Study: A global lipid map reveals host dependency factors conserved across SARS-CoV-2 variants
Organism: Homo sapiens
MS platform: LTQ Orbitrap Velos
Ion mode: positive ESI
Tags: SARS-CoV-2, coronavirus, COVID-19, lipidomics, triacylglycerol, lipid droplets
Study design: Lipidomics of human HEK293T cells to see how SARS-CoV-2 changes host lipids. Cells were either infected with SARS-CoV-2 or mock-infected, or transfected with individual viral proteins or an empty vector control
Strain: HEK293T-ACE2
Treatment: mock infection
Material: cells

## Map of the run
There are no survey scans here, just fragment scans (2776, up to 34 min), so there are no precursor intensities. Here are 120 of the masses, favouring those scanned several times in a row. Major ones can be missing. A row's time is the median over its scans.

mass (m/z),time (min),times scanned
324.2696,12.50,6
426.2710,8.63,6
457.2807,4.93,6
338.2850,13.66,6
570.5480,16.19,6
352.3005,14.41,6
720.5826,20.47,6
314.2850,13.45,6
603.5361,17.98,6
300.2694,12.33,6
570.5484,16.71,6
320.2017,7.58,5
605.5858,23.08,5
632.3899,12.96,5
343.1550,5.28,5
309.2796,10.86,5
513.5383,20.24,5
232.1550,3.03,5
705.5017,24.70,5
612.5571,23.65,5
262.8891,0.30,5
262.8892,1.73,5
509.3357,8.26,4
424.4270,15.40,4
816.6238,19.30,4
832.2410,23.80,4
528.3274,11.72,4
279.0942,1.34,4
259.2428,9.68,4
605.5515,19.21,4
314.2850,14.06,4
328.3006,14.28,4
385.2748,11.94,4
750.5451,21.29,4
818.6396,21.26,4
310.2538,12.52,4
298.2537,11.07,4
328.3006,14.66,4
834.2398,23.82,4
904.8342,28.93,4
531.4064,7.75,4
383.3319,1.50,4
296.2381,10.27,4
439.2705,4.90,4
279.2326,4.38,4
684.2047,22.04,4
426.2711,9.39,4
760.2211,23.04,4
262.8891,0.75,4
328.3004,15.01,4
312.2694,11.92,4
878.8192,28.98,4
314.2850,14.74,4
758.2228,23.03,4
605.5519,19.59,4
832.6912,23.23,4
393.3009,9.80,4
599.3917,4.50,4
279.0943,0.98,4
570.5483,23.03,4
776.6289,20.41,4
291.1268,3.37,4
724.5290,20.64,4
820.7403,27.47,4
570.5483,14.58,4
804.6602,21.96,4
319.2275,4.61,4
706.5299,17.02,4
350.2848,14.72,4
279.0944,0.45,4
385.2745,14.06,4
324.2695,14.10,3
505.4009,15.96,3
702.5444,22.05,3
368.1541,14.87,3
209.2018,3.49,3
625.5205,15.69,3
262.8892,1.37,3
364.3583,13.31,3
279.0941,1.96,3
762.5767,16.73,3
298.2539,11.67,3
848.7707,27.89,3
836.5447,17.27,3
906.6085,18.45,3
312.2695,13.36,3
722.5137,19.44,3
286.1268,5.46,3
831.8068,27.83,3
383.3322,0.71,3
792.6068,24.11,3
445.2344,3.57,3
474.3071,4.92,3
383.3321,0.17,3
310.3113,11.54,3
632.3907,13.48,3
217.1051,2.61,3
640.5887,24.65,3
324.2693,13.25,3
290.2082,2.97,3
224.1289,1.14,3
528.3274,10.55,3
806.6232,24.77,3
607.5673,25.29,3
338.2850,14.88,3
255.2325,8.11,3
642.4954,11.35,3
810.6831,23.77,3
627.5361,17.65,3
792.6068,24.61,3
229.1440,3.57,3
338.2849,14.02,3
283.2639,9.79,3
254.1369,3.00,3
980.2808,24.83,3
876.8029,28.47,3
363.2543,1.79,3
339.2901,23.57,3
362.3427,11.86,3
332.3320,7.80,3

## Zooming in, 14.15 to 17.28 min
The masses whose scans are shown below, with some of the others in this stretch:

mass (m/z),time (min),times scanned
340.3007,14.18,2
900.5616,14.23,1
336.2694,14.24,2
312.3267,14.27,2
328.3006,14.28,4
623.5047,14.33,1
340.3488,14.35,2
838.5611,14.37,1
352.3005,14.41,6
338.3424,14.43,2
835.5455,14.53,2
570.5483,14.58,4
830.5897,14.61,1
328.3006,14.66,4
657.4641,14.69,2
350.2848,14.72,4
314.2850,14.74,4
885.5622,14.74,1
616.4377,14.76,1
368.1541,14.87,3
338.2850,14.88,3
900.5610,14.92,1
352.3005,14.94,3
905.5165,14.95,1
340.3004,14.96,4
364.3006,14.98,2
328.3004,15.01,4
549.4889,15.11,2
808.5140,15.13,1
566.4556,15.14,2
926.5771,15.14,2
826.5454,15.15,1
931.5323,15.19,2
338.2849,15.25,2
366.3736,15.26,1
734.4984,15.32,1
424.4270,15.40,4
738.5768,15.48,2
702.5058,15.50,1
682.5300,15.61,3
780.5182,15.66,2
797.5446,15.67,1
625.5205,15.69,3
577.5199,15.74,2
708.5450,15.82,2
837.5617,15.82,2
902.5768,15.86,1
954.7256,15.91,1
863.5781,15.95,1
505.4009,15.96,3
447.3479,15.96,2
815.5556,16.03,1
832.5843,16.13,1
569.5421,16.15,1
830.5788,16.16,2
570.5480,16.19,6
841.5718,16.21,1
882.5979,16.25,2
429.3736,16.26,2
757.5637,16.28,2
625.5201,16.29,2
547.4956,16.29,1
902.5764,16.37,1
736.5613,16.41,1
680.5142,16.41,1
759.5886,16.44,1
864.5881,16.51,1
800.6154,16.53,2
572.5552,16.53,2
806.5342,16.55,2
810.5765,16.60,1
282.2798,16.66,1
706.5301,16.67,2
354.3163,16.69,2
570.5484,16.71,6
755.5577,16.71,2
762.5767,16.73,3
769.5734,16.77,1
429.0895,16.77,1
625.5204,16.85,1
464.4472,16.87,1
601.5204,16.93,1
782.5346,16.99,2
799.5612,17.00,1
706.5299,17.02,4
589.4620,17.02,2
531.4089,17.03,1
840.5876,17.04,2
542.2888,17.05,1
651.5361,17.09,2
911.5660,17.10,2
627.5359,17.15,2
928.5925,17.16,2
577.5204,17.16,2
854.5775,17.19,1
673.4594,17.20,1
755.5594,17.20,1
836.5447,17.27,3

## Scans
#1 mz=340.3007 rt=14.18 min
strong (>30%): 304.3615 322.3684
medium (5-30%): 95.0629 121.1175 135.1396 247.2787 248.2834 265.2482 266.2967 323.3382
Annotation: Ion formula probably C24H38N+. This scan alone may not settle the call. Much of the strong signal is not assigned to this ion.

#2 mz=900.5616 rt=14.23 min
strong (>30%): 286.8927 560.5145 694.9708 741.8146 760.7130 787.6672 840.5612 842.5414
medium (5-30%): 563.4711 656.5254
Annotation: Ion formula probably C47H83NO13P+. This ion alone may not settle the call. Much of the strong signal is not assigned to this ion.

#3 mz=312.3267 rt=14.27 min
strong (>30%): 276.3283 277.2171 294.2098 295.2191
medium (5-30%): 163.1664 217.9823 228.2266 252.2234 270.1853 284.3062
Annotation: Ion formula probably C20H42NO+. This scan alone may not settle the call. Much of the strong signal is not assigned to this ion.

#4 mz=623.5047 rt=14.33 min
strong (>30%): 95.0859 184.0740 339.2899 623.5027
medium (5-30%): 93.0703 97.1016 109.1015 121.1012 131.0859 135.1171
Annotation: Formula candidates: C41H67O4+ 0.85. Assuming C41H67O4+: peaks explained: 339.2899 C21H39O3+, 135.1171 C10H15+, 131.0859 C10H11+, 121.1012 C9H13+, 109.1015 C8H13+, 97.1016 C7H13+, 95.0859 C7H11+, 93.0703 C7H9+. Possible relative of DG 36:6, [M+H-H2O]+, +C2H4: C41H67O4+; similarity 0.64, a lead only.

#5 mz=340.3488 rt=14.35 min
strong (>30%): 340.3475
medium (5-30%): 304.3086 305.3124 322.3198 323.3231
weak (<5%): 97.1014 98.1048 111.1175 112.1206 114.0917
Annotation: Precursor loses NH3 to 323.3231, H2O + NH3 to 305.3124. Fragments with one fitting formula: 114.0917 C6H12NO+, 111.1175 C8H15+, 97.1014 C7H13+.

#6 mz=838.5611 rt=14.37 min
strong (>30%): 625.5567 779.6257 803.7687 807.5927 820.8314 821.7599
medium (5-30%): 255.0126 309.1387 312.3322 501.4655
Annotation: Ion formula probably C46H81NO10P+. This scan alone may not settle the call.

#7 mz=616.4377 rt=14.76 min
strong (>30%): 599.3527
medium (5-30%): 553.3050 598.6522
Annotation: Ion formula C40H58NO4+; adduct and structure open. This scan alone may not settle the call. Much of the strong signal is not assigned to this ion.

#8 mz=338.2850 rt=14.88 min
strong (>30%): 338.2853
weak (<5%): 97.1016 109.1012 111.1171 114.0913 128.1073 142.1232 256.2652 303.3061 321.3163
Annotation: Fragments with one fitting formula: 128.1073 C7H14NO+, 114.0913 C6H12NO+, 111.1171 C8H15+, 109.1012 C8H13+, 97.1016 C7H13+.

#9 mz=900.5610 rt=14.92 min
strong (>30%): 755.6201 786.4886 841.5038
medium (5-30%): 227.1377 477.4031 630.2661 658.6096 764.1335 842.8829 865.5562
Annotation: Ion formula C47H83NO13P+; adduct and structure open. This ion alone may not settle the call.

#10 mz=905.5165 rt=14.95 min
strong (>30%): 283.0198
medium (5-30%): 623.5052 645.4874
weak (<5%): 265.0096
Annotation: Lipid PI 38:6 (C47H79O13P, [M+Na]+); chains and positions are not fixed. (p = 0.98).
Annotated peaks:
- 265.0096: C6H11NaO8P+
- 283.0198: C6H13NaO9P+

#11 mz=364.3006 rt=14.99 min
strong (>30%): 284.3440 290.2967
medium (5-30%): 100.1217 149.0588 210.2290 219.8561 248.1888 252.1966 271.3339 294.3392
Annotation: Precursor loses SO3 to 284.3440.

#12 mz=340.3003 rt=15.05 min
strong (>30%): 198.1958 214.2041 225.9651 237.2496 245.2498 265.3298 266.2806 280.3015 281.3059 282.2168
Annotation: Unknown.

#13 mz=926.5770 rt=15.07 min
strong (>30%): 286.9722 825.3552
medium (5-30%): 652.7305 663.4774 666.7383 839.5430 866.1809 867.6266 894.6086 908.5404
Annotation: Ion formula probably C49H85NO13P+.

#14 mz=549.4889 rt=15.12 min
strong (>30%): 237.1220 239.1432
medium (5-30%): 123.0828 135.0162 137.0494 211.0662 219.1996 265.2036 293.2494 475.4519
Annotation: Ion formula C35H65O4+; adduct and structure open. This scan alone may not settle the call. Much of the strong signal is not assigned to this ion.

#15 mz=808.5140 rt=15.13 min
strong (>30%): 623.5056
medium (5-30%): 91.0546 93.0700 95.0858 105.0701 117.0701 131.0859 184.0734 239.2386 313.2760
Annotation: Level 3: PS 38:6 | C44H74NO10P | [M+H]+. Only the total of carbons and double bonds is known.
Annotated peaks:
- 91.0546: C7H7+
- 93.0700: C7H9+
- 95.0858: C7H11+
- 105.0701: C8H9+
- 117.0701: C9H9+
- 131.0859: C10H11+
- 239.2386: C16H31O+
- 623.5056: C41H67O4+ (loss of C3H8NO6P)

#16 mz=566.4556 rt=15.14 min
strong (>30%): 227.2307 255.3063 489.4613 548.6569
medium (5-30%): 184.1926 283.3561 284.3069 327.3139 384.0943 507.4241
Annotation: Ion formula C30H65NO6P+; adduct and structure open. This scan alone may not settle the call. Much of the strong signal is not assigned to this ion.

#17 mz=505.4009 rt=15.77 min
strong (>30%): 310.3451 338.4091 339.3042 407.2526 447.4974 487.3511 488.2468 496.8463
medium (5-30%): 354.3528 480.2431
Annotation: Ion formula probably C30H53N2O4+. This scan alone may not settle the call. Much of the strong signal is not assigned to this ion.

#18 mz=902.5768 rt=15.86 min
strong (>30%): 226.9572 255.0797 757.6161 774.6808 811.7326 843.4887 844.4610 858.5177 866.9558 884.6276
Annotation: Ion formula probably C47H85NO13P+.

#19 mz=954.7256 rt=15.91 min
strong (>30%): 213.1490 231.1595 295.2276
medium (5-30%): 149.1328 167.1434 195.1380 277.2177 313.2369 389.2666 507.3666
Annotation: Fragments with one fitting formula: 167.1434 C11H19O+, 149.1328 C11H17+.

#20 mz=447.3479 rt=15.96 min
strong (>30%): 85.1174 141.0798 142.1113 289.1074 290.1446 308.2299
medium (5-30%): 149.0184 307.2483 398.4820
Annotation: Ion formula probably C28H47O4+. Much of the strong signal is not assigned to this ion.

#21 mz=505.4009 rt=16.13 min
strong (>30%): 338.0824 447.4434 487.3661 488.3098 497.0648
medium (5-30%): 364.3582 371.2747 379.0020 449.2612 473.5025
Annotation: Ion formula probably C30H53N2O4+. This scan alone may not settle the call. Much of the strong signal is not assigned to this ion.

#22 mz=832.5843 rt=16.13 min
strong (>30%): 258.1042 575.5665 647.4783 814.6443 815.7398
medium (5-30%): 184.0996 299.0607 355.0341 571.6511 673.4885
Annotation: Ion formula probably C46H84NNaO8P+.
Annotated peaks:
- 647.4783: C37H69NaO5P+ (loss of C9H15NO3)

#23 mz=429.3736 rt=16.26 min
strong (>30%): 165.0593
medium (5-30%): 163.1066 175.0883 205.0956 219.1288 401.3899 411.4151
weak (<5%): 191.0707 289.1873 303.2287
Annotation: Ion formula C29H49O2+; adduct and structure open. This scan alone may not settle the call. Much of the strong signal is not assigned to this ion.

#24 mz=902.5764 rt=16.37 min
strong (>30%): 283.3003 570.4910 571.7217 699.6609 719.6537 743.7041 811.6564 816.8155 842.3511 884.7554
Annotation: Ion formula probably C47H85NO13P+. Much of the strong signal is not assigned to this ion.

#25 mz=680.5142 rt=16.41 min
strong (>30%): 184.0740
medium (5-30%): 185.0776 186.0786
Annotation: Ion formula probably C36H73NO8P+. What was isolated is the M+2 isotope of that ion. (p = 0.55)

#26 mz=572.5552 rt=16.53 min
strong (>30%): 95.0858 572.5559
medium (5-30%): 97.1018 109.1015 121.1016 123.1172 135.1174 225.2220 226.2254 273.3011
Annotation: Fragments with one fitting formula: 135.1174 C10H15+, 123.1172 C9H15+, 121.1016 C9H13+, 109.1015 C8H13+, 97.1018 C7H13+, 95.0858 C7H11+.

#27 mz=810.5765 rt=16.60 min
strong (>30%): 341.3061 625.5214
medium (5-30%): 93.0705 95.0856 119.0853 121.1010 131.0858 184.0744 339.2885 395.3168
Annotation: Ion formula probably C44H81N3O8P+. This ion alone may not settle the call. (p = 0.54).
Annotated peaks:
- 93.0705: C7H9+
- 95.0856: C7H11+
- 119.0853: C9H11+
- 121.1010: C9H13+
- 131.0858: C10H11+
- 184.0744: C5H15NO4P+
- 341.3061: C21H41O3+
- 395.3168: C24H43O4+
- 625.5214: C41H69O4+ (loss of C3H12N3O4P)

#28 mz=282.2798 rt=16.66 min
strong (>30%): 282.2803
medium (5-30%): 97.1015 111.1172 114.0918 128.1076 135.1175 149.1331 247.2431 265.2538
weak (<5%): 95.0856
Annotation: A weak lead: FA 18:1 amide, C18H35NO, [M+H]+. (p = 0.61).
Annotated peaks:
- 95.0856: C7H11+ (loss of C11H25NO)
- 97.1015: C7H13+ (loss of C11H23NO)
- 111.1172: C8H15+ (loss of C10H21NO)
- 114.0918: C6H12NO+ (loss of C12H24)
- 128.1076: C7H14NO+ (loss of C11H22)
- 135.1175: C10H15+
- 149.1331: C11H17+
- 247.2431: C18H31+ (loss of H2O + NH3)
- 265.2538: C18H33O+ (loss of NH3)
- 282.2803: C18H36NO+ precursor

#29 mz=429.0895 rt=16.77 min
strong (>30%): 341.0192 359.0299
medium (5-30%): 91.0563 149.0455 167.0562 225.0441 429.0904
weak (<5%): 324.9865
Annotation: Likely siloxane background ion. (p = 0.95)

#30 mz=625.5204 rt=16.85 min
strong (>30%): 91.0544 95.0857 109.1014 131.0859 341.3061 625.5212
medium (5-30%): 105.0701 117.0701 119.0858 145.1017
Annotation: Ion formula probably C41H69O4+.
Annotated peaks:
- 91.0544: C7H7+
- 95.0857: C7H11+
- 105.0701: C8H9+
- 109.1014: C8H13+
- 117.0701: C9H9+
- 119.0858: C9H11+
- 131.0859: C10H11+
- 145.1017: C11H13+
- 341.3061: C21H41O3+
- 625.5212: C41H69O4+ precursor

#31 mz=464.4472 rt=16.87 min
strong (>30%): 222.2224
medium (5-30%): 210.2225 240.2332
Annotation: Ion formula C30H58NO2+; adduct and structure open. (p = 1.00). Class: Sphingolipids.
Annotated peaks:
- 210.2225: C14H28N+
- 222.2224: C15H28N+
- 240.2332: C15H30NO+

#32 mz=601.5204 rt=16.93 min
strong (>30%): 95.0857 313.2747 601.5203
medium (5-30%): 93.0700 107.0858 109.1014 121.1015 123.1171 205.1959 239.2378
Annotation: Ion formula probably C39H69O4+.
Annotated peaks:
- 93.0700: C7H9+
- 95.0857: C7H11+
- 107.0858: C8H11+
- 109.1014: C8H13+
- 121.1015: C9H13+
- 123.1171: C9H15+
- 205.1959: C15H25+
- 239.2378: C16H31O+
- 313.2747: C19H37O3+
- 601.5203: C39H69O4+ precursor

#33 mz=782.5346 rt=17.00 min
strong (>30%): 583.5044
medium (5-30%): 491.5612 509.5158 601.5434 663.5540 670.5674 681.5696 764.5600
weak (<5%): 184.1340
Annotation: Ion formula probably C43H77NO9P+. This scan alone may not settle the call.

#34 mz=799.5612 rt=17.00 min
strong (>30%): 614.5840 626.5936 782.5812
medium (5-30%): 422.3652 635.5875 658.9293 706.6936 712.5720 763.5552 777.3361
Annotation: Ion formula probably C43H80N2O9P+. This ion alone may not settle the call.

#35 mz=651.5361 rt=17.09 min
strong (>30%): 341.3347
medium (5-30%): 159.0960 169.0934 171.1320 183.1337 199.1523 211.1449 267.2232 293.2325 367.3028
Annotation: Ion formula C43H71O4+; adduct and structure open. This scan alone may not settle the call. Much of the strong signal is not assigned to this ion.

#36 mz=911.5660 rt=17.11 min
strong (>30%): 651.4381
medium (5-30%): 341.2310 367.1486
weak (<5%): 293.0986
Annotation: Ion C49H84O13P+, likely [M+H]+ of C49H83O13P; structure open. (p = 0.87). Class: Glycerophospholipids. This scan alone may not settle the call.
Annotated peaks:
- 367.1486: C29H19+
- 651.4381: C37H64O7P+

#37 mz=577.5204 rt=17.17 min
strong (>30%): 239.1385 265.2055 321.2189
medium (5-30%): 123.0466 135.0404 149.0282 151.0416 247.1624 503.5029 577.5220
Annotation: Ion formula C37H69O4+; adduct and structure open. This scan alone may not settle the call. Much of the strong signal is not assigned to this ion.

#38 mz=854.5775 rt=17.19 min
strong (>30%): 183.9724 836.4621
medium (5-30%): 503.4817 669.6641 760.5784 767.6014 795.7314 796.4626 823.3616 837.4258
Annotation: Ion formula probably C43H85NO13P+. Much of the strong signal is not assigned to this ion.

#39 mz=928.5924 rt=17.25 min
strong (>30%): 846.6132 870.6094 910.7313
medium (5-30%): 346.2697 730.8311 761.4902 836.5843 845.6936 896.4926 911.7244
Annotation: Ion formula probably C49H87NO13P+.

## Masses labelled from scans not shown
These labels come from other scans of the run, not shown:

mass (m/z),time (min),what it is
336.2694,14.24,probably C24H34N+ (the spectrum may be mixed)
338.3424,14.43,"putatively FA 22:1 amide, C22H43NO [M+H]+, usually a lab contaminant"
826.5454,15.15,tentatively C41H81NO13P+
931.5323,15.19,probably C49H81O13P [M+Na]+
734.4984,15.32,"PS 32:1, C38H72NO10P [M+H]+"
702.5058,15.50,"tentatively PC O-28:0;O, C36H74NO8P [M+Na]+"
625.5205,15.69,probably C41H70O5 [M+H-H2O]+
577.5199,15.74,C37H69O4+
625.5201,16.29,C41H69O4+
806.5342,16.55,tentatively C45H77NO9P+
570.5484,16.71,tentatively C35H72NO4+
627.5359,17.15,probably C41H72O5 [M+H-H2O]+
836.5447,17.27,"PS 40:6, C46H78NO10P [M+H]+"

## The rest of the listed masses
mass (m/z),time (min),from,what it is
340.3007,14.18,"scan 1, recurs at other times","tentatively C24H38N+ (the spectrum may be mixed) (perhaps background, or a peak's tail)"
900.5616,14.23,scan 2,tentatively C47H83NO13P+ (the spectrum may be mixed)
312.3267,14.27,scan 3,tentatively C20H42NO+ (the spectrum may be mixed)
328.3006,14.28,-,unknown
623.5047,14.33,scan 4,unknown
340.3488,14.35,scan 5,unknown
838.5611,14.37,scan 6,tentatively C46H81NO10P+
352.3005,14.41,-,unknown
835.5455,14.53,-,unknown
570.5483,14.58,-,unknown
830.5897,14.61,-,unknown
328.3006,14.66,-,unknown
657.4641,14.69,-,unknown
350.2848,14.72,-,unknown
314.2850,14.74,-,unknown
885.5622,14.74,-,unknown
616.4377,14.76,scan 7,probably C40H58NO4+ (the spectrum may be mixed)
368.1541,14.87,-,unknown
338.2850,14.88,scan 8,unknown
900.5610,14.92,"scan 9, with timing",probably [M+NH4]+ of the molecule that gives 905.5165 (PI 38:6)
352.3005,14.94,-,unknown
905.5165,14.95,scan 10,"PI 38:6, C47H79O13P [M+Na]+"
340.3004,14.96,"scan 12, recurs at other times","unknown (perhaps background, or a peak's tail)"
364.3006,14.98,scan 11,unknown
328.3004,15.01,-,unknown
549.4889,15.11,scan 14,probably C35H65O4+ (the spectrum may be mixed)
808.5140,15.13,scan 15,"PS 38:6, C44H74NO10P [M+H]+"
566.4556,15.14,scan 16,probably C30H65NO6P+ (the spectrum may be mixed)
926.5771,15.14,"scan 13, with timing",probably [M+NH4]+ of the molecule that gives 931.5323 (C49H81O13P)
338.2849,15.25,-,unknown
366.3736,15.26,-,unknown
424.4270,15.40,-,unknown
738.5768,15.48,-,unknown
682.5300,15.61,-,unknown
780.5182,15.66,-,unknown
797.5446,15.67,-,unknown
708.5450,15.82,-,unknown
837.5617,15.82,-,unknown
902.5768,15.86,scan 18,tentatively C47H85NO13P+
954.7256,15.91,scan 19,unknown
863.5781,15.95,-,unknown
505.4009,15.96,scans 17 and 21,tentatively C30H53N2O4+ (the spectrum may be mixed)
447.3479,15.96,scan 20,tentatively C28H47O4+ (the spectrum may be mixed)
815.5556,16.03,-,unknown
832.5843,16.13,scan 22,tentatively C46H84NNaO8P+
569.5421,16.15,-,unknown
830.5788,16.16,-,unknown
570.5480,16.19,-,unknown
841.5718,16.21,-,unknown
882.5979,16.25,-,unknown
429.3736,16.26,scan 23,probably C29H49O2+ (the spectrum may be mixed)
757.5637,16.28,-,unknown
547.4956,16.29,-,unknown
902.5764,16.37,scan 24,tentatively C47H85NO13P+ (the spectrum may be mixed)
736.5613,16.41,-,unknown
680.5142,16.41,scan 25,perhaps an isotope peak of C36H73NO8P+
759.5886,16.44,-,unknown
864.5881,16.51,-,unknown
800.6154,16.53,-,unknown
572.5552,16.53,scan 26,unknown
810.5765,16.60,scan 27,tentatively C44H81N3O8P+
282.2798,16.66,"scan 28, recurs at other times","tentatively FA 18:1 amide, C18H35NO [M+H]+, usually a lab contaminant (perhaps background, or a peak's tail)"
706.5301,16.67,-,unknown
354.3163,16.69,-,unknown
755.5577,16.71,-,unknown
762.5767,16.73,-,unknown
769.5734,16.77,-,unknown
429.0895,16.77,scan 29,probably a siloxane background ion
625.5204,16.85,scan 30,tentatively C41H69O4+
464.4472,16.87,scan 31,C30H58NO2+
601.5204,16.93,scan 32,tentatively C39H69O4+
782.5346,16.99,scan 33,tentatively C43H77NO9P+
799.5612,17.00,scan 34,tentatively C43H80N2O9P+
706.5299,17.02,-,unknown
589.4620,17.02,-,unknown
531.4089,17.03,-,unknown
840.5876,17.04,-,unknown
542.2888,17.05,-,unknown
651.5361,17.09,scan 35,probably C43H71O4+ (the spectrum may be mixed)
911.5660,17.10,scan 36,probably C49H83O13P [M+H]+
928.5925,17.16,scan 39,tentatively C49H87NO13P+
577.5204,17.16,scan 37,probably C37H69O4+ (the spectrum may be mixed)
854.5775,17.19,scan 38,tentatively C43H85NO13P+ (the spectrum may be mixed)
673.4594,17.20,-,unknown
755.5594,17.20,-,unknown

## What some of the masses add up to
- At 14.95 min, 2 masses probably come from one molecule, PI 38:6 (C47H79O13P): 905.5165 [M+Na]+ and 900.5610 [M+NH4]+.
- At 15.19 min, 2 masses probably come from one molecule, C49H81O13P: 931.5323 [M+Na]+ and 926.5771 [M+NH4]+.